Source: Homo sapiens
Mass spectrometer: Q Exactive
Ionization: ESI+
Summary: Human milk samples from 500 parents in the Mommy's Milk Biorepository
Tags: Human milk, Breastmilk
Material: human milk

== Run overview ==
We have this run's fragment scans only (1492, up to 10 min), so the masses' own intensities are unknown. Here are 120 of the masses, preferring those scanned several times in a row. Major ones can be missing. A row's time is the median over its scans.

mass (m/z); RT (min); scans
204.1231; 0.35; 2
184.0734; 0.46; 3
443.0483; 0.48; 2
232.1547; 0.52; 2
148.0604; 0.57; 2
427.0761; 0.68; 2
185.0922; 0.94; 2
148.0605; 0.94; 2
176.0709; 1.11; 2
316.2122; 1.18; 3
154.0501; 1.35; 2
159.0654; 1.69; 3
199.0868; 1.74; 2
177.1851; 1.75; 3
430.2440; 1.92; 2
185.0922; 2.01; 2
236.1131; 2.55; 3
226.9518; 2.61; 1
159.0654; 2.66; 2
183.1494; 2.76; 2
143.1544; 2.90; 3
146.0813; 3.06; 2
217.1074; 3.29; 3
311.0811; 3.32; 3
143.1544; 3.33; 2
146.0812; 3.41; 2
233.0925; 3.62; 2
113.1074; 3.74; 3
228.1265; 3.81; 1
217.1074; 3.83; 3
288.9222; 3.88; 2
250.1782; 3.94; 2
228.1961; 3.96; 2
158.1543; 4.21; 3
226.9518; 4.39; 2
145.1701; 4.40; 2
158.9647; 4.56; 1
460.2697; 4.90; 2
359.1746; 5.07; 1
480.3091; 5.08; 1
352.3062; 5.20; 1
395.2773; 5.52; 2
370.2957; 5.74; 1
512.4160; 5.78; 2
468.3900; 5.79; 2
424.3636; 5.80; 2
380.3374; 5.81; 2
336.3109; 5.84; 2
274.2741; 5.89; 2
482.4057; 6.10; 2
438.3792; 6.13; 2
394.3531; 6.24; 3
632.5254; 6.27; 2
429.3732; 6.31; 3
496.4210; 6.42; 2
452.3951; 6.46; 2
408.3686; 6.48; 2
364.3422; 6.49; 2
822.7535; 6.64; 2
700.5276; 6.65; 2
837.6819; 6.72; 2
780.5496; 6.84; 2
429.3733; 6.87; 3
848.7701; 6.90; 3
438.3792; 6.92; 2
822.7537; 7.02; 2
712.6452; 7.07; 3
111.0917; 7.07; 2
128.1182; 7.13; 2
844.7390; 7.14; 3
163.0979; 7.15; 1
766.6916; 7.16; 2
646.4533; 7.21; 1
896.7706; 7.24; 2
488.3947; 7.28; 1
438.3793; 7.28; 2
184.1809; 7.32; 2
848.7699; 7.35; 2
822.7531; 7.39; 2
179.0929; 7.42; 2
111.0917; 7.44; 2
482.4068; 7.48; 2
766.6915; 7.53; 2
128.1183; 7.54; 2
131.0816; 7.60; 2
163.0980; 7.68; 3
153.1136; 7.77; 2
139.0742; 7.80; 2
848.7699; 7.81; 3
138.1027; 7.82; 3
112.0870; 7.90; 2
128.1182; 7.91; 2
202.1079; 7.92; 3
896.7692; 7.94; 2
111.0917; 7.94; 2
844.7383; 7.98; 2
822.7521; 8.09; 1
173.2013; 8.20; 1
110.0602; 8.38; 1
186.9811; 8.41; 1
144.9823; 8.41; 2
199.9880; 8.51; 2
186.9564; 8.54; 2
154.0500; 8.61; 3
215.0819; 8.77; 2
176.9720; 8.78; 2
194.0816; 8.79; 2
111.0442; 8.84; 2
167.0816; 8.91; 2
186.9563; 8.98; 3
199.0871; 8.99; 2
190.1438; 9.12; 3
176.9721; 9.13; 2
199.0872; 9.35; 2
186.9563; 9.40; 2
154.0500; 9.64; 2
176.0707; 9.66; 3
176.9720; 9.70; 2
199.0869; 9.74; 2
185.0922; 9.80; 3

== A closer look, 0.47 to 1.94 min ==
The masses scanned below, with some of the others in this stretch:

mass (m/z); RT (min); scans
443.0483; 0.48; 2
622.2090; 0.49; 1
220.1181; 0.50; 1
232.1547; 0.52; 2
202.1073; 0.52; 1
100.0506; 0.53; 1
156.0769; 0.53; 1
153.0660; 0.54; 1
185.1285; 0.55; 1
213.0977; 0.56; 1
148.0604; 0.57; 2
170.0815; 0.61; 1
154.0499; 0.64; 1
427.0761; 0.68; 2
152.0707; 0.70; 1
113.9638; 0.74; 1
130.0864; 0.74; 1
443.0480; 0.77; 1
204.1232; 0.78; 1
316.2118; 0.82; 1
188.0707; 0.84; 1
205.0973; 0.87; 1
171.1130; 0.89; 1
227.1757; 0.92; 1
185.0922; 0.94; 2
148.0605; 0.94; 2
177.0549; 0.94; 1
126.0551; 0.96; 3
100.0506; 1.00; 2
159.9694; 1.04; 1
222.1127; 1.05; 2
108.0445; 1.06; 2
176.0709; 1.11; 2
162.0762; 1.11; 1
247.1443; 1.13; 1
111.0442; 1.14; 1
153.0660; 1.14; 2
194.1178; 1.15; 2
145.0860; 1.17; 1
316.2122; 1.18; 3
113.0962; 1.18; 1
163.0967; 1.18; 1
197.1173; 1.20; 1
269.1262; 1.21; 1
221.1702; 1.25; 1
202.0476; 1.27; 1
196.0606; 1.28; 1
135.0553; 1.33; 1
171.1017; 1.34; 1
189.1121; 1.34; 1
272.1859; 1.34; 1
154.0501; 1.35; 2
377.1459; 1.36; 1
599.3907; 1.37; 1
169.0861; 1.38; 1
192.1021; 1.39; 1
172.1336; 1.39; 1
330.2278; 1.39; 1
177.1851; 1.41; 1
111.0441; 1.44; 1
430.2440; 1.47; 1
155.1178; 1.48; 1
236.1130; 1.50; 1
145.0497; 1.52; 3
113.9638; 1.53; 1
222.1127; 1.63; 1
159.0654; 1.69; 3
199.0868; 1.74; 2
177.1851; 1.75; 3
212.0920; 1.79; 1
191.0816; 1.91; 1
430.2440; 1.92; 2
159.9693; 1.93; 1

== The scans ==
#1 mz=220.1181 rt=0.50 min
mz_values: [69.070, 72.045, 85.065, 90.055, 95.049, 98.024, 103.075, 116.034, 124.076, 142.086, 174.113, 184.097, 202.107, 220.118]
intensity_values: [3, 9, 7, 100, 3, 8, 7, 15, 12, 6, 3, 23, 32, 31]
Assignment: Level 2: pantothenic acid | C9H17NO5 | [M+H]+ | CC(C)(CO)C(O)C(=O)NCCC(=O)O.
Peak formulas, by exact mass: 69.070: C5H9+; 72.045: C3H6NO+; 85.065: C5H9O+; 90.055: C3H8NO2+; 95.049: C6H7O+; 98.024: C4H4NO2+; 103.075: C5H11O2+ (*C(O)C(C)(C)CO); 116.034: C4H6NO3+ (*C(=O)NCCC(=O)O); 124.076: C7H10NO+; 142.086: C7H12NO2+ (loss of C2H6O3); 174.113: C8H16NO3+ (loss of CH2O2); 184.097: C9H14NO3+ (loss of 2 H2O); 202.107: C9H16NO4+ (loss of H2O); 220.118: C9H18NO5+ (precursor)

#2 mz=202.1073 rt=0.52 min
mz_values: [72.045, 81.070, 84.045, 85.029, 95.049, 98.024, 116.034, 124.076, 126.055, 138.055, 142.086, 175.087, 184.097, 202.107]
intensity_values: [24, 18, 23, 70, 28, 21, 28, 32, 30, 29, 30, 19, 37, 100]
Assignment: Composition C9H16NO4+; not identified further.
Peak formulas, by exact mass: 72.045: C3H6NO+; 81.070: C6H9+; 84.045: C4H6NO+; 85.029: C4H5O2+; 95.049: C6H7O+; 98.024: C4H4NO2+; 116.034: C4H6NO3+ (loss of C5H10O); 124.076: C7H10NO+ (loss of C2H6O3); 126.055: C6H8NO2+ (loss of C3H8O2); 138.055: C7H8NO2+; 142.086: C7H12NO2+ (loss of C2H4O2); 184.097: C9H14NO3+ (loss of H2O); 202.107: C9H16NO4+ (precursor)

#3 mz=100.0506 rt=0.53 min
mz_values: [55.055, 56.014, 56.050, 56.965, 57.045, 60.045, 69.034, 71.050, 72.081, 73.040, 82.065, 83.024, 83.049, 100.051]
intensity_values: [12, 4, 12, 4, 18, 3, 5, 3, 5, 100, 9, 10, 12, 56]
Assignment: Likely formula C3H5N3O ([M+H]+, ion C3H6N3O+).
Peak formulas, by exact mass: 56.014: C2H2NO+ (loss of CH4N2); 57.045: C2H5N2+ (loss of HNCO); 73.040: C2H5N2O+ (loss of HCN); 83.024: C3H3N2O+ (loss of NH3); 100.051: C3H6N3O+ (precursor)
Candidates for C3H5N3O [M+H]+, with the chance of each: cyanomethylurea, N#CCNC(N)=O 0.13; 5-amino-1H-imidazol-4-ol, Nc1[nH]cnc1O 0.07; N=C1OC(=N)C1N (in silico) 0.06; 4-amino-1,3-dihydroimidazol-2-one, Nc1c[nH]c(=O)[nH]1 0.05; 2,5-dihydro-1H-1,3,5-triazin-6-one, O=C1NC=NCN1 0.05; not listed 0.64

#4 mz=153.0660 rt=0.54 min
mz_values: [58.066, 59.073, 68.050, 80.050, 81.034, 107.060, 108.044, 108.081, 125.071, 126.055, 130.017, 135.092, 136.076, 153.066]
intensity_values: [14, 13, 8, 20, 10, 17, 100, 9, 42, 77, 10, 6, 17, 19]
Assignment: Likely formula C7H8N2O2 ([M+H]+, ion C7H9N2O2+).
Peak formulas, by exact mass: 68.050: C4H6N+ (loss of C3H3NO2); 80.050: C5H6N+ (loss of C2H3NO2); 81.034: C5H5O+ (loss of C2H4N2O); 107.060: C6H7N2+ (loss of CH2O2); 108.044: C6H6NO+ (loss of CH3NO); 125.071: C6H9N2O+ (loss of CO); 126.055: C6H8NO2+ (loss of HCN); 153.066: C7H9N2O2+ (precursor)

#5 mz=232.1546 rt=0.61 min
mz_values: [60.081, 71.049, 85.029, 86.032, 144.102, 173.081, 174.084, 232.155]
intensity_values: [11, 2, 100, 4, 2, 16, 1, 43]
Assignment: Lipid CAR 4:0 (C11H21NO4, [M+H]+), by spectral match.
Peak formulas, by exact mass: 60.081: C3H10N+; 71.049: C4H7O+; 85.029: C4H5O2+; 144.102: C7H14NO2+ (loss of C4H8O2); 173.081: C8H13O4+ (loss of C3H9N); 232.155: C11H22NO4+ (precursor)

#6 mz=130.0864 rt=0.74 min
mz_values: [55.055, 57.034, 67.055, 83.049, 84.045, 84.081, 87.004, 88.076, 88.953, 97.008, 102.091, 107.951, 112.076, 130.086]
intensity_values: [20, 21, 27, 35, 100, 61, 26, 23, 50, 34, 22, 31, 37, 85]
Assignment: Composition C6H12NO2+; not identified further.
Peak formulas, by exact mass: 55.055: C4H7+ (loss of C2H5NO2); 57.034: C3H5O+ (loss of C3H7NO); 67.055: C5H7+ (loss of CH5NO2); 83.049: C5H7O+ (loss of CH5NO); 84.045: C4H6NO+ (loss of C2H6O); 84.081: C5H10N+ (loss of CH2O2); 88.076: C4H10NO+ (loss of C2H2O); 102.091: C5H12NO+ (loss of CO); 112.076: C6H10NO+ (loss of H2O); 130.086: C6H12NO2+ (precursor)
Candidates, with the chance of each: Afegostat, OCC1CNCC(O)C1O as [M+H-H2O]+ 0.26; Isonipecotic acid, O=C(O)C1CCNCC1 as [M+H]+ 0.05; 2-aminocyclopentanecarboxylic acid, NC1CCCC1C(=O)O as [M+H]+ 0.03; (4-ethyl-5H-1,3-oxazol-4-yl)methanol, CCC1(CO)COC=N1 as [M+H]+ 0.03; not listed 0.63

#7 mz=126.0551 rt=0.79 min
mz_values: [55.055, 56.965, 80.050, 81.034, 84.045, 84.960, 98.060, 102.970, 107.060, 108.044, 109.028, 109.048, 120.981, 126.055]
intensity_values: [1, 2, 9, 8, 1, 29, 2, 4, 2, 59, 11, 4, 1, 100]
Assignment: Likely formula C6H7NO2 ([M+H]+, ion C6H8NO2+).
Peak formulas, by exact mass: 80.050: C5H6N+ (loss of CH2O2); 81.034: C5H5O+ (loss of CH3NO); 108.044: C6H6NO+ (loss of H2O); 109.028: C6H5O2+ (loss of NH3); 126.055: C6H8NO2+ (precursor)
Candidates for C6H7NO2 [M+H]+, with the chance of each: 4-aminobenzene-1,3-diol, Nc1ccc(O)cc1O 0.11; 4-Aminocatechol, Nc1ccc(O)c(O)c1 0.11; 3-aminobenzene-1,2-diol, Nc1cccc(O)c1O 0.07; 2-aminobenzene-1,3-diol, Nc1c(O)cccc1O 0.05; aminohydroquinone, Nc1cc(O)ccc1O 0.04; not listed 0.62

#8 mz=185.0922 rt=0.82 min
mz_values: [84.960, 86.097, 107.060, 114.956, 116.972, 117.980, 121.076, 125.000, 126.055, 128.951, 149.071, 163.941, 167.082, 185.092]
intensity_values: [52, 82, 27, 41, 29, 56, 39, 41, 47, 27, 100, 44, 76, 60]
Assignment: Composition C8H13N2O3+; not identified further.
Peak formulas, by exact mass: 86.097: C5H12N+ (loss of C3HNO3); 107.060: C6H7N2+ (loss of C2H6O3); 121.076: C7H9N2+ (loss of CH2O2 + H2O); 126.055: C6H8NO2+ (loss of C2H5NO); 149.071: C8H9N2O+ (loss of 2 H2O); 167.082: C8H11N2O2+ (loss of H2O); 185.092: C8H13N2O3+ (precursor)
Candidates for C8H12N2O3 [M+H]+, with the chance of each: 4-pyrazin-2-ylbutane-1,2,3-triol, OCC(O)C(O)Cc1cnccn1 0.22; 3-[3-(hydroxymethyl)pyrazin-2-yl]propane-1,2-diol, OCc1nccnc1CC(O)CO 0.06; not listed 0.72

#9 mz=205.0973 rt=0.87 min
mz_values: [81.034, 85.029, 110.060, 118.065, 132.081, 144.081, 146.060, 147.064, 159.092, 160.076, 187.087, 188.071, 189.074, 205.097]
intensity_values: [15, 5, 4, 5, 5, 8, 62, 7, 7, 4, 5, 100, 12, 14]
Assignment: Tentative: Tryptophan (C11H12N2O2, [M+H]+), NC(Cc1c[nH]c2ccccc12)C(=O)O, or a close isomer. Alternative with the same formula: O=C(O)CNCc1c[nH]c2ccccc12.
Peak formulas, by exact mass: 118.065: C8H8N+ (loss of C3H5NO2); 132.081: C9H10N+ (loss of C2H3NO2); 144.081: C10H10N+ (loss of CH3NO2); 146.060: C9H8NO+ (loss of C2H5NO); 159.092: C10H11N2+ (loss of CH2O2); 160.076: C10H10NO+ (loss of CH3NO); 188.071: C11H10NO2+ (loss of NH3); 205.097: C11H13N2O2+ (precursor)

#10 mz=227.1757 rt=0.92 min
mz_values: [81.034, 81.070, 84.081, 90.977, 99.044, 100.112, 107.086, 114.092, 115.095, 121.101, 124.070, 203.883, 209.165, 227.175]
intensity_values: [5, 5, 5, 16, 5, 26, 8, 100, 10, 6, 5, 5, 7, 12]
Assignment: Composition C12H23N2O2+; not identified further.
Peak formulas, by exact mass: 81.034: C5H5O+; 81.070: C6H9+; 84.081: C5H10N+; 99.044: C5H7O2+; 100.112: C6H14N+; 107.086: C8H11+; 114.092: C6H12NO+; 121.101: C9H13+; 209.165: C12H21N2O+ (loss of H2O); 227.175: C12H23N2O2+ (precursor)

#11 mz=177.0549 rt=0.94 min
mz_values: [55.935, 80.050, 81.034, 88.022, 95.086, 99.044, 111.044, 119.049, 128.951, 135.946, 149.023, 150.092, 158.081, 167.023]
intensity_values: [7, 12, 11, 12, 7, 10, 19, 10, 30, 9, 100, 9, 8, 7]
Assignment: Composition C10H9O3+; not identified further. May be an in-source fragment.
Peak formulas, by exact mass: 81.034: C5H5O+ (loss of C5H4O2); 111.044: C6H7O2+ (loss of C4H2O); 119.049: C8H7O+ (loss of C2H2O2); 149.023: C8H5O3+ (loss of C2H4)

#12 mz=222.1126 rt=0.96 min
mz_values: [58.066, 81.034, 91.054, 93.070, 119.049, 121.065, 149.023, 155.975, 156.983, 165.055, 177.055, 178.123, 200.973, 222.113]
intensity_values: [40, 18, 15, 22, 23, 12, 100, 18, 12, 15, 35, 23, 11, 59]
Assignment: Composition C12H16NO3+; not identified further.
Peak formulas, by exact mass: 58.066: C3H8N+; 81.034: C5H5O+; 91.054: C7H7+; 93.070: C7H9+; 119.049: C8H7O+; 121.065: C8H9O+; 149.023: C8H5O3+ (loss of C4H11N); 165.055: C9H9O3+ (loss of C3H7N); 177.055: C10H9O3+ (loss of C2H7N); 178.123: C11H16NO+ (loss of CO2); 222.113: C12H16NO3+ (precursor)
Candidates for C12H16NO3 [M]+, with the chance of each: C[N+](C)(C)CC(=O)c1ccc(C(=O)O)cc1 (in silico) 0.10; [2-(1,3-benzodioxol-5-yl)-2-oxoethyl]-trimethylazanium, C[N+](C)(C)CC(=O)c1ccc2c(c1)OCO2 0.03; not listed 0.87

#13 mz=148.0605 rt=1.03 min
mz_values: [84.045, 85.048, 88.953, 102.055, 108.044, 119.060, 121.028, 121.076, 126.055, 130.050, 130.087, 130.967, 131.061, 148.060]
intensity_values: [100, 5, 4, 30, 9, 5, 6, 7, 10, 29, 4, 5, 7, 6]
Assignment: glutamic acid, NC(CCC(=O)O)C(=O)O; C5H9NO4, [M+H]+. No standard was run.
Peak formulas, by exact mass: 84.045: C4H6NO+ (loss of CH2O2 + H2O); 102.055: C4H8NO2+ (loss of CH2O2); 130.050: C5H8NO3+ (loss of H2O); 148.060: C5H10NO4+ (precursor)
Candidates for C5H9NO4 [M+H]+, with the chance of each: glutamic acid, NC(CCC(=O)O)C(=O)O 0.90; not listed 0.10

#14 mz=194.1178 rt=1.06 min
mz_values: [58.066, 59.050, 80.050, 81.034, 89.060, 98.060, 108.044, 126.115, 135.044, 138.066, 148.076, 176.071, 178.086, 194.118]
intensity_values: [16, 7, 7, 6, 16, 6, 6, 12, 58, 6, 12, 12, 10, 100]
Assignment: Composition C11H16NO2+; not identified further.
Peak formulas, by exact mass: 58.066: C3H8N+; 59.050: C3H7O+; 80.050: C5H6N+; 81.034: C5H5O+; 98.060: C5H8NO+ (loss of C6H8O); 108.044: C6H6NO+ (loss of C5H10O); 135.044: C8H7O2+ (loss of C3H9N); 148.076: C9H10NO+ (loss of C2H6O); 178.086: C10H12NO2+ (loss of CH4); 194.118: C11H16NO2+ (precursor)
Candidates, with the chance of each: (3-carboxyphenyl)methyl-trimethylazanium, C[N+](C)(C)Cc1cccc(C(=O)O)c1 as [M]+ 0.21; (4-carboxyphenyl)methyl-trimethylazanium, C[N+](C)(C)Cc1ccc(C(=O)O)cc1 as [M]+ 0.15; 1,3-Benzodioxolylbutanamine, CCC(N)Cc1ccc2c(c1)OCO2 as [M+H]+ 0.08; C[N+](C)(C)Cc1ccc2c(c1)OCO2 as [M]+ (in silico) 0.03; not listed 0.53

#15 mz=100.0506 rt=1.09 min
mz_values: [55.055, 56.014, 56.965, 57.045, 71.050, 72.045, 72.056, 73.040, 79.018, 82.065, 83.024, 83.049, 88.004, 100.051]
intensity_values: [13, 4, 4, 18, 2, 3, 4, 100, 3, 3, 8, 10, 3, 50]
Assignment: Likely formula C3H5N3O ([M+H]+, ion C3H6N3O+).
Peak formulas, by exact mass: 56.014: C2H2NO+ (loss of CH4N2); 57.045: C2H5N2+ (loss of HNCO); 73.040: C2H5N2O+ (loss of HCN); 83.024: C3H3N2O+ (loss of NH3); 100.051: C3H6N3O+ (precursor)
Candidates for C3H5N3O [M+H]+, with the chance of each: cyanomethylurea, N#CCNC(N)=O 0.13; 5-amino-1H-imidazol-4-ol, Nc1[nH]cnc1O 0.07; N=C1OC(=N)C1N (in silico) 0.06; 4-amino-1,3-dihydroimidazol-2-one, Nc1c[nH]c(=O)[nH]1 0.05; 2,5-dihydro-1H-1,3,5-triazin-6-one, O=C1NC=NCN1 0.05; not listed 0.64

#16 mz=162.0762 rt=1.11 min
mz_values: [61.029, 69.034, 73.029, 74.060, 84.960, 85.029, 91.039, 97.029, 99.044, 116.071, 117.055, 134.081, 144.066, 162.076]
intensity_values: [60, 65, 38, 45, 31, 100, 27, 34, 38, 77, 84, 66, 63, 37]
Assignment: Formula C6H11NO4 ([M+H]+), rings plus double bonds: 2. No structure assigned.
Peak formulas, by exact mass: 61.029: C2H5O2+; 69.034: C4H5O+ (loss of C2H7NO3); 73.029: C3H5O2+ (loss of C3H7NO2); 74.060: C3H8NO+ (loss of C3H4O3); 85.029: C4H5O2+ (loss of C2H7NO2); 91.039: C3H7O3+ (loss of C3H5NO); 97.029: C5H5O2+; 99.044: C5H7O2+ (loss of CH5NO2); 116.071: C5H10NO2+ (loss of CH2O2); 117.055: C5H9O3+ (loss of CH3NO); 134.081: C5H12NO3+ (loss of CO); 144.066: C6H10NO3+ (loss of H2O); 162.076: C6H12NO4+ (precursor)

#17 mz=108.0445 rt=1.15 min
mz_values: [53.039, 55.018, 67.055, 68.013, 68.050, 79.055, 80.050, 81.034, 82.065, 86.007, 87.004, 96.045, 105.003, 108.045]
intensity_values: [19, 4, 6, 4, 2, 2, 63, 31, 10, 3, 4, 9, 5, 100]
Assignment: Composition C6H6NO+; not identified further.
Peak formulas, by exact mass: 53.039: C4H5+ (loss of C2HNO); 55.018: C3H3O+ (loss of C3H3N); 68.013: C3H2NO+ (loss of C3H4); 80.050: C5H6N+ (loss of CO); 81.034: C5H5O+ (loss of HCN); 108.045: C6H6NO+ (precursor)
Candidates, with the chance of each: 3-amino-4-hydroxycyclohexa-2,5-dien-1-one, NC1=CC(=O)C=CC1O as [M+H-H2O]+ 0.18; Pyridine-3-carbaldehyde, O=Cc1cccnc1 as [M+H]+ 0.05; not listed 0.77

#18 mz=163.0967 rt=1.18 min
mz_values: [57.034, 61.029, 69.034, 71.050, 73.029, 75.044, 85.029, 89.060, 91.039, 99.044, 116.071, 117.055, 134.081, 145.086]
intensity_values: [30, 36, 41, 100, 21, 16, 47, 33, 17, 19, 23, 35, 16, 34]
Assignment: Composition C7H15O4+; not identified further.
Peak formulas, by exact mass: 57.034: C3H5O+; 61.029: C2H5O2+; 69.034: C4H5O+; 71.050: C4H7O+ (loss of C3H8O3); 73.029: C3H5O2+ (loss of C4H10O2); 75.044: C3H7O2+ (loss of C4H8O2); 85.029: C4H5O2+; 89.060: C4H9O2+ (loss of C3H6O2); 91.039: C3H7O3+ (loss of C4H8O); 99.044: C5H7O2+; 117.055: C5H9O3+ (loss of C2H6O); 145.086: C7H13O3+ (loss of H2O)

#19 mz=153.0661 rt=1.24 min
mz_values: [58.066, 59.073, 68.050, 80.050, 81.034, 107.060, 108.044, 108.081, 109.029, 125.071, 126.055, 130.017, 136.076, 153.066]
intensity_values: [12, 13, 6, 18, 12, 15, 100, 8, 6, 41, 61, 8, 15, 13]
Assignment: Likely formula C7H8N2O2 ([M+H]+, ion C7H9N2O2+).
Peak formulas, by exact mass: 68.050: C4H6N+ (loss of C3H3NO2); 80.050: C5H6N+ (loss of C2H3NO2); 81.034: C5H5O+ (loss of C2H4N2O); 107.060: C6H7N2+ (loss of CH2O2); 108.044: C6H6NO+ (loss of CH3NO); 109.029: C6H5O2+ (loss of CH4N2); 125.071: C6H9N2O+ (loss of CO); 126.055: C6H8NO2+ (loss of HCN); 153.066: C7H9N2O2+ (precursor)

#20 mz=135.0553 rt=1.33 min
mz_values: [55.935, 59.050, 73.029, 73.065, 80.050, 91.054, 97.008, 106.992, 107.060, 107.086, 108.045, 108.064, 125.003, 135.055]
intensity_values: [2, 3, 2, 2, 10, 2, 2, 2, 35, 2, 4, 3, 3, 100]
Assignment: Composition C7H7N2O+; not identified further.
Peak formulas, by exact mass: 80.050: C5H6N+ (loss of C2HNO); 107.060: C6H7N2+ (loss of CO); 108.045: C6H6NO+ (loss of HCN); 135.055: C7H7N2O+ (precursor)

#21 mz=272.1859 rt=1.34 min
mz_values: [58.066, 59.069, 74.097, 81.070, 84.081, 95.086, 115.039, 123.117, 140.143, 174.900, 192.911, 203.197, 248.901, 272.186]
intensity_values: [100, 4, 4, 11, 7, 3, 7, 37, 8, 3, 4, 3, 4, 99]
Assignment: Likely formula C14H25NO4 ([M+H]+, ion C14H26NO4+).
Peak formulas, by exact mass: 58.066: C3H8N+; 81.070: C6H9+; 84.081: C5H10N+; 115.039: C5H7O3+; 123.117: C9H15+; 140.143: C9H18N+; 272.186: C14H26NO4+ (precursor)
Candidates for C14H25NO4 [M+H]+, with the chance of each: COC(=O)CCC(=O)OC1CC(C)(C)NC(C)(C)C1 0.25; CC1(C)CC(OC(=O)CCCC(=O)O)CC(C)(C)N1 0.23; CC(CC(=O)OC1CC(C)(C)NC(C)(C)C1)C(=O)O 0.04; not listed 0.48

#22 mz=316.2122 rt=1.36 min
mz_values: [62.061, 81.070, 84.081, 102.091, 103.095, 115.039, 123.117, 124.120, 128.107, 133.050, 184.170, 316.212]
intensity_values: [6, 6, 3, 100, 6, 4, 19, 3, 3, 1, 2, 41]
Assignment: Likely formula C16H29NO5 ([M+H]+, ion C16H30NO5+).
Peak formulas, by exact mass: 62.061: C2H8NO+; 81.070: C6H9+; 102.091: C5H12NO+; 123.117: C9H15+; 316.212: C16H30NO5+ (precursor)
Candidates for C16H29NO5 [M+H]+, with the chance of each: COC(=O)CCC(=O)OCCN1C(C)(C)CC(O)CC1(C)C 0.11; CC1(C)CC(OC(=O)CCCC(=O)O)CC(C)(C)N1CCO (in silico) 0.03; COC(=O)CCC(=O)OC1CC(C)(C)N(CCO)C(C)(C)C1 (in silico) 0.03; not listed 0.83

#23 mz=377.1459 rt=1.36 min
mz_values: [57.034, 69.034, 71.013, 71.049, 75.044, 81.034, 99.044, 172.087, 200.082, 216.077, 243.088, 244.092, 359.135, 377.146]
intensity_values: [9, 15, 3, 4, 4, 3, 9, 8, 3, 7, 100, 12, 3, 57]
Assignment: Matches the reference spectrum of Riboflavin. Formula C17H20N4O6, ion [M+H]+, structure OC(CO)C(O)C(O)Cn1c2nc(=O)[nH]c(=O)c-2nc2cc(C)c(C)cc21.
Peak formulas, by exact mass: 57.034: C3H5O+; 69.034: C4H5O+; 71.013: C3H3O2+; 71.049: C4H7O+; 75.044: C3H7O2+; 81.034: C5H5O+; 99.044: C5H7O2+; 172.087: C10H10N3+; 200.082: C11H10N3O+; 216.077: C11H10N3O2+; 243.088: C12H11N4O2+ (*n1c2nc(=O)[nH]c(=O)c-2nc2cc(C)c(C)cc21); 359.135: C17H19N4O5+ (loss of H2O); 377.146: C17H21N4O6+ (precursor)

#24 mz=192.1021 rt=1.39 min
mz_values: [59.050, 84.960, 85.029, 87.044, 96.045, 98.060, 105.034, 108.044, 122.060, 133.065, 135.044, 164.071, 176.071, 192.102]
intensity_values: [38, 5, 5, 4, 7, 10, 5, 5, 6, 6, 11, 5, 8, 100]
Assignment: Composition C11H14NO2+; not identified further.
Peak formulas, by exact mass: 59.050: C3H7O+; 85.029: C4H5O2+; 87.044: C4H7O2+; 96.045: C5H6NO+ (loss of C6H8O); 98.060: C5H8NO+ (loss of C6H6O); 105.034: C7H5O+ (loss of C4H9NO); 108.044: C6H6NO+ (loss of C5H8O); 122.060: C7H8NO+ (loss of C4H6O); 133.065: C9H9O+ (loss of C2H5NO); 135.044: C8H7O2+ (loss of C3H7N); 164.071: C9H10NO2+ (loss of C2H4); 176.071: C10H10NO2+ (loss of CH4); 192.102: C11H14NO2+ (precursor)

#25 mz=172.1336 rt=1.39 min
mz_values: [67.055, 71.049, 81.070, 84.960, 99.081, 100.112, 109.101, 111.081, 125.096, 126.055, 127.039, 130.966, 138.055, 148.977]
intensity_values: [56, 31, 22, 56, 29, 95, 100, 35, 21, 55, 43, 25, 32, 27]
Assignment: Composition C9H18NO2+; not identified further. May be an in-source fragment.
Peak formulas, by exact mass: 67.055: C5H7+; 71.049: C4H7O+; 81.070: C6H9+ (loss of C3H9NO2); 99.081: C6H11O+ (loss of C3H7NO); 109.101: C8H13+ (loss of CH5NO2); 111.081: C7H11O+ (loss of C2H7NO); 125.096: C8H13O+ (loss of CH5NO)

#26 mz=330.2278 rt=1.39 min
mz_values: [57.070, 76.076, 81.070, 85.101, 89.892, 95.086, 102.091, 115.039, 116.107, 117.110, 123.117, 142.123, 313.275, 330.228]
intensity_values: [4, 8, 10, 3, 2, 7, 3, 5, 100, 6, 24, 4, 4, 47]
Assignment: Likely formula C17H31NO5 ([M+H]+, ion C17H32NO5+). Class: Fatty Acyls.
Peak formulas, by exact mass: 57.070: C4H9+; 76.076: C3H10NO+; 81.070: C6H9+; 95.086: C7H11+; 115.039: C5H7O3+; 116.107: C6H14NO+; 123.117: C9H15+; 330.228: C17H32NO5+ (precursor)
Candidates for C17H31NO5 [M+H]+, with the chance of each: COCCN1C(C)(C)CC(OC(=O)CCCC(=O)O)CC1(C)C (in silico) 0.09; COCCN1C(C)(C)CC(OC(=O)CCC(=O)OC)CC1(C)C (in silico) 0.06; not listed 0.85

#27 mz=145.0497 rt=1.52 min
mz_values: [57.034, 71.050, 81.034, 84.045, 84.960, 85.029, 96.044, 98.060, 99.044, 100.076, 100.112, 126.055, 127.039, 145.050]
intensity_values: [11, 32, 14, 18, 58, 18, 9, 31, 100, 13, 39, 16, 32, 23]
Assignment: Composition C6H9O4+; not identified further.
Peak formulas, by exact mass: 57.034: C3H5O+ (loss of C3H4O3); 71.050: C4H7O+ (loss of C2H2O3); 81.034: C5H5O+ (loss of CH2O2 + H2O); 85.029: C4H5O2+ (loss of C2H4O2); 99.044: C5H7O2+ (loss of CH2O2); 127.039: C6H7O3+ (loss of H2O); 145.050: C6H9O4+ (precursor)

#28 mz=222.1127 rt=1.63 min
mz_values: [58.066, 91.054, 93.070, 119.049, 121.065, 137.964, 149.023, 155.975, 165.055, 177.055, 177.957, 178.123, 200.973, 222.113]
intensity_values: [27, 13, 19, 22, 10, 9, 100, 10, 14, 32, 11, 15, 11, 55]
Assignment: Composition C12H16NO3+; not identified further.
Peak formulas, by exact mass: 58.066: C3H8N+; 91.054: C7H7+; 93.070: C7H9+; 119.049: C8H7O+; 121.065: C8H9O+; 149.023: C8H5O3+ (loss of C4H11N); 165.055: C9H9O3+ (loss of C3H7N); 177.055: C10H9O3+ (loss of C2H7N); 178.123: C11H16NO+ (loss of CO2); 222.113: C12H16NO3+ (precursor)
Candidates for C12H16NO3 [M]+, with the chance of each: C[N+](C)(C)CC(=O)c1ccc(C(=O)O)cc1 (in silico) 0.10; [2-(1,3-benzodioxol-5-yl)-2-oxoethyl]-trimethylazanium, C[N+](C)(C)CC(=O)c1ccc2c(c1)OCO2 0.03; not listed 0.87

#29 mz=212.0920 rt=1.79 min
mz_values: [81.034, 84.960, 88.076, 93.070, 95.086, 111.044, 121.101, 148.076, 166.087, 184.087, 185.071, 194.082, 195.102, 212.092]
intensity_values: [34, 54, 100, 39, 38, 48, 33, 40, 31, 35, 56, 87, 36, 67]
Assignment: Composition C10H14NO4+; not identified further.
Peak formulas, by exact mass: 81.034: C5H5O+; 88.076: C4H10NO+; 93.070: C7H9+; 95.086: C7H11+; 111.044: C6H7O2+; 121.101: C9H13+ (loss of CHNO4); 148.076: C9H10NO+ (loss of CH2O2 + H2O); 166.087: C9H12NO2+ (loss of CH2O2); 194.082: C10H12NO3+ (loss of H2O); 212.092: C10H14NO4+ (precursor)

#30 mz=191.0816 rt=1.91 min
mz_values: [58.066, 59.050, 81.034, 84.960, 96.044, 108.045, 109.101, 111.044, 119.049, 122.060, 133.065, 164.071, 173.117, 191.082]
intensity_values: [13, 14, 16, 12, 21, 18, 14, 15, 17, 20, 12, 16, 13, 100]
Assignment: Composition C10H11N2O2+; not identified further.
Peak formulas, by exact mass: 59.050: C3H7O+; 81.034: C5H5O+; 96.044: C5H6NO+ (loss of C5H5NO); 108.045: C6H6NO+ (loss of C4H5NO); 111.044: C6H7O2+ (loss of C4H4N2); 119.049: C8H7O+ (loss of C2H4N2O); 122.060: C7H8NO+ (loss of C3H3NO); 133.065: C9H9O+ (loss of CH2N2O); 164.071: C9H10NO2+ (loss of HCN); 191.082: C10H11N2O2+ (precursor)

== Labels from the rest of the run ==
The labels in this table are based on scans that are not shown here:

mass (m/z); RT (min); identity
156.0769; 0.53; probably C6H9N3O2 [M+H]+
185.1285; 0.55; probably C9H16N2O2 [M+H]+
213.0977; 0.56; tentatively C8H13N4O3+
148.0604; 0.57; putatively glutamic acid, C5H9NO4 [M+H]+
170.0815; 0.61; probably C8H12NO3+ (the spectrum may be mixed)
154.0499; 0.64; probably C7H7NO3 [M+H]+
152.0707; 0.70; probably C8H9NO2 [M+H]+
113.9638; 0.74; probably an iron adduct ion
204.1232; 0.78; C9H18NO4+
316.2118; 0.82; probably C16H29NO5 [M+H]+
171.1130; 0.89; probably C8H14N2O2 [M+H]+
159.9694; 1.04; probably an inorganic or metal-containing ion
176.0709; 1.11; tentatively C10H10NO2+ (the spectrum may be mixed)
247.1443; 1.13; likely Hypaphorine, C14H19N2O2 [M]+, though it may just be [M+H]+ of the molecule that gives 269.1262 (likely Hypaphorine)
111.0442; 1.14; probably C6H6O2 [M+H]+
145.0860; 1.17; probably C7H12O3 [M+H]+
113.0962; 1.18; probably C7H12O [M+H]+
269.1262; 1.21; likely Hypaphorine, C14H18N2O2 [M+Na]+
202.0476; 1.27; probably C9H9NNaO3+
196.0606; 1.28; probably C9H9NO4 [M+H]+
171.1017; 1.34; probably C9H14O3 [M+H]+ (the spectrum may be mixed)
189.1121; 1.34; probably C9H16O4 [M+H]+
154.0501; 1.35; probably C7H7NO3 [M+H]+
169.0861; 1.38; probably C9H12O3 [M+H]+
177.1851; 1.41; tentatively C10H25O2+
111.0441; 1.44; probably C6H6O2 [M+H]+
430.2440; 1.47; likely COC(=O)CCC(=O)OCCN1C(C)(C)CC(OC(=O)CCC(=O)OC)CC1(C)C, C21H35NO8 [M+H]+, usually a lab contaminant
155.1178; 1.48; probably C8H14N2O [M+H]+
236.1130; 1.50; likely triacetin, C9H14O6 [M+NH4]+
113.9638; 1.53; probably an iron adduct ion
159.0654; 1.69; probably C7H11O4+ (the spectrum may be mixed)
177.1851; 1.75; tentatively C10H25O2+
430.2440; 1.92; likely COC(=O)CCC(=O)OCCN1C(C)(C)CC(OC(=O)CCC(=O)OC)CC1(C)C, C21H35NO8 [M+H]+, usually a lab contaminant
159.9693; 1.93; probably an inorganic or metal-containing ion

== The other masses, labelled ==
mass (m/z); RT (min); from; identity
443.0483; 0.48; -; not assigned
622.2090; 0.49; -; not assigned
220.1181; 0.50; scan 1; putatively pantothenic acid, C9H17NO5 [M+H]+
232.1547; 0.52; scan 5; putatively CAR 4:0, C11H21NO4 [M+H]+
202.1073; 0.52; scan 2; C9H16NO4+
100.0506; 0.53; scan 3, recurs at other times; probably C3H5N3O [M+H]+ (perhaps background, or a peak's tail)
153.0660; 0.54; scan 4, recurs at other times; probably C7H8N2O2 [M+H]+ (perhaps background, or a peak's tail)
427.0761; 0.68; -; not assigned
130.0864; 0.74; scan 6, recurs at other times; C6H12NO2+ (perhaps background, or a peak's tail)
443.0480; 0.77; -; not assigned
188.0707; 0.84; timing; probably [M+H-NH3]+ of the molecule that gives 205.0973 (tentatively Tryptophan or an isomer)
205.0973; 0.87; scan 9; tentatively Tryptophan or an isomer, C11H12N2O2 [M+H]+
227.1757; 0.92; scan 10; C12H23N2O2+
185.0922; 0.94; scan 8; C8H13N2O3+
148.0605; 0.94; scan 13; glutamic acid, C5H9NO4 [M+H]+
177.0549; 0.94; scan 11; C10H9O3+
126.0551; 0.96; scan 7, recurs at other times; probably C6H7NO2 [M+H]+ (perhaps background, or a peak's tail)
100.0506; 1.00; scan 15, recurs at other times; probably C3H5N3O [M+H]+ (perhaps background, or a peak's tail)
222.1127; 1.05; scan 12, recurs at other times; C12H16NO3+ (perhaps background, or a peak's tail)
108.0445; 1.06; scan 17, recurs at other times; C6H6NO+ (perhaps background, or a peak's tail)
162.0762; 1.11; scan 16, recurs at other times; probably C6H11NO4 [M+H]+ (perhaps background, or a peak's tail)
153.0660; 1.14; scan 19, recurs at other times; probably C7H8N2O2 [M+H]+ (perhaps background, or a peak's tail)
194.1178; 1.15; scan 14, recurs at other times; C11H16NO2+ (perhaps background, or a peak's tail)
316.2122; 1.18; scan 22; probably C16H29NO5 [M+H]+
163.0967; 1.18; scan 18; C7H15O4+
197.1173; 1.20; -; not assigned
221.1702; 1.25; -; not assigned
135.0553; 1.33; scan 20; C7H7N2O+
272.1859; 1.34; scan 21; probably C14H25NO4 [M+H]+
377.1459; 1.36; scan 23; putatively Riboflavin, C17H20N4O6 [M+H]+
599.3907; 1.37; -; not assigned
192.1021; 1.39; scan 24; C11H14NO2+
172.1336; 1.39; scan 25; C9H18NO2+
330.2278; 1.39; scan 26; probably C17H31NO5 [M+H]+
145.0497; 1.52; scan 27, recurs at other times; C6H9O4+ (perhaps background, or a peak's tail)
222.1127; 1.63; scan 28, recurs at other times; C12H16NO3+ (perhaps background, or a peak's tail)
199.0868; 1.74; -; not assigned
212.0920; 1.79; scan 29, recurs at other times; C10H14NO4+ (perhaps background, or a peak's tail)
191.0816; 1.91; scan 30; C10H11N2O2+

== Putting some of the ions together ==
- At 0.87 min, 2 masses probably come from one molecule, tentatively Tryptophan or an isomer (C11H12N2O2): 205.0973 [M+H]+ and 188.0707 [M+H-NH3]+.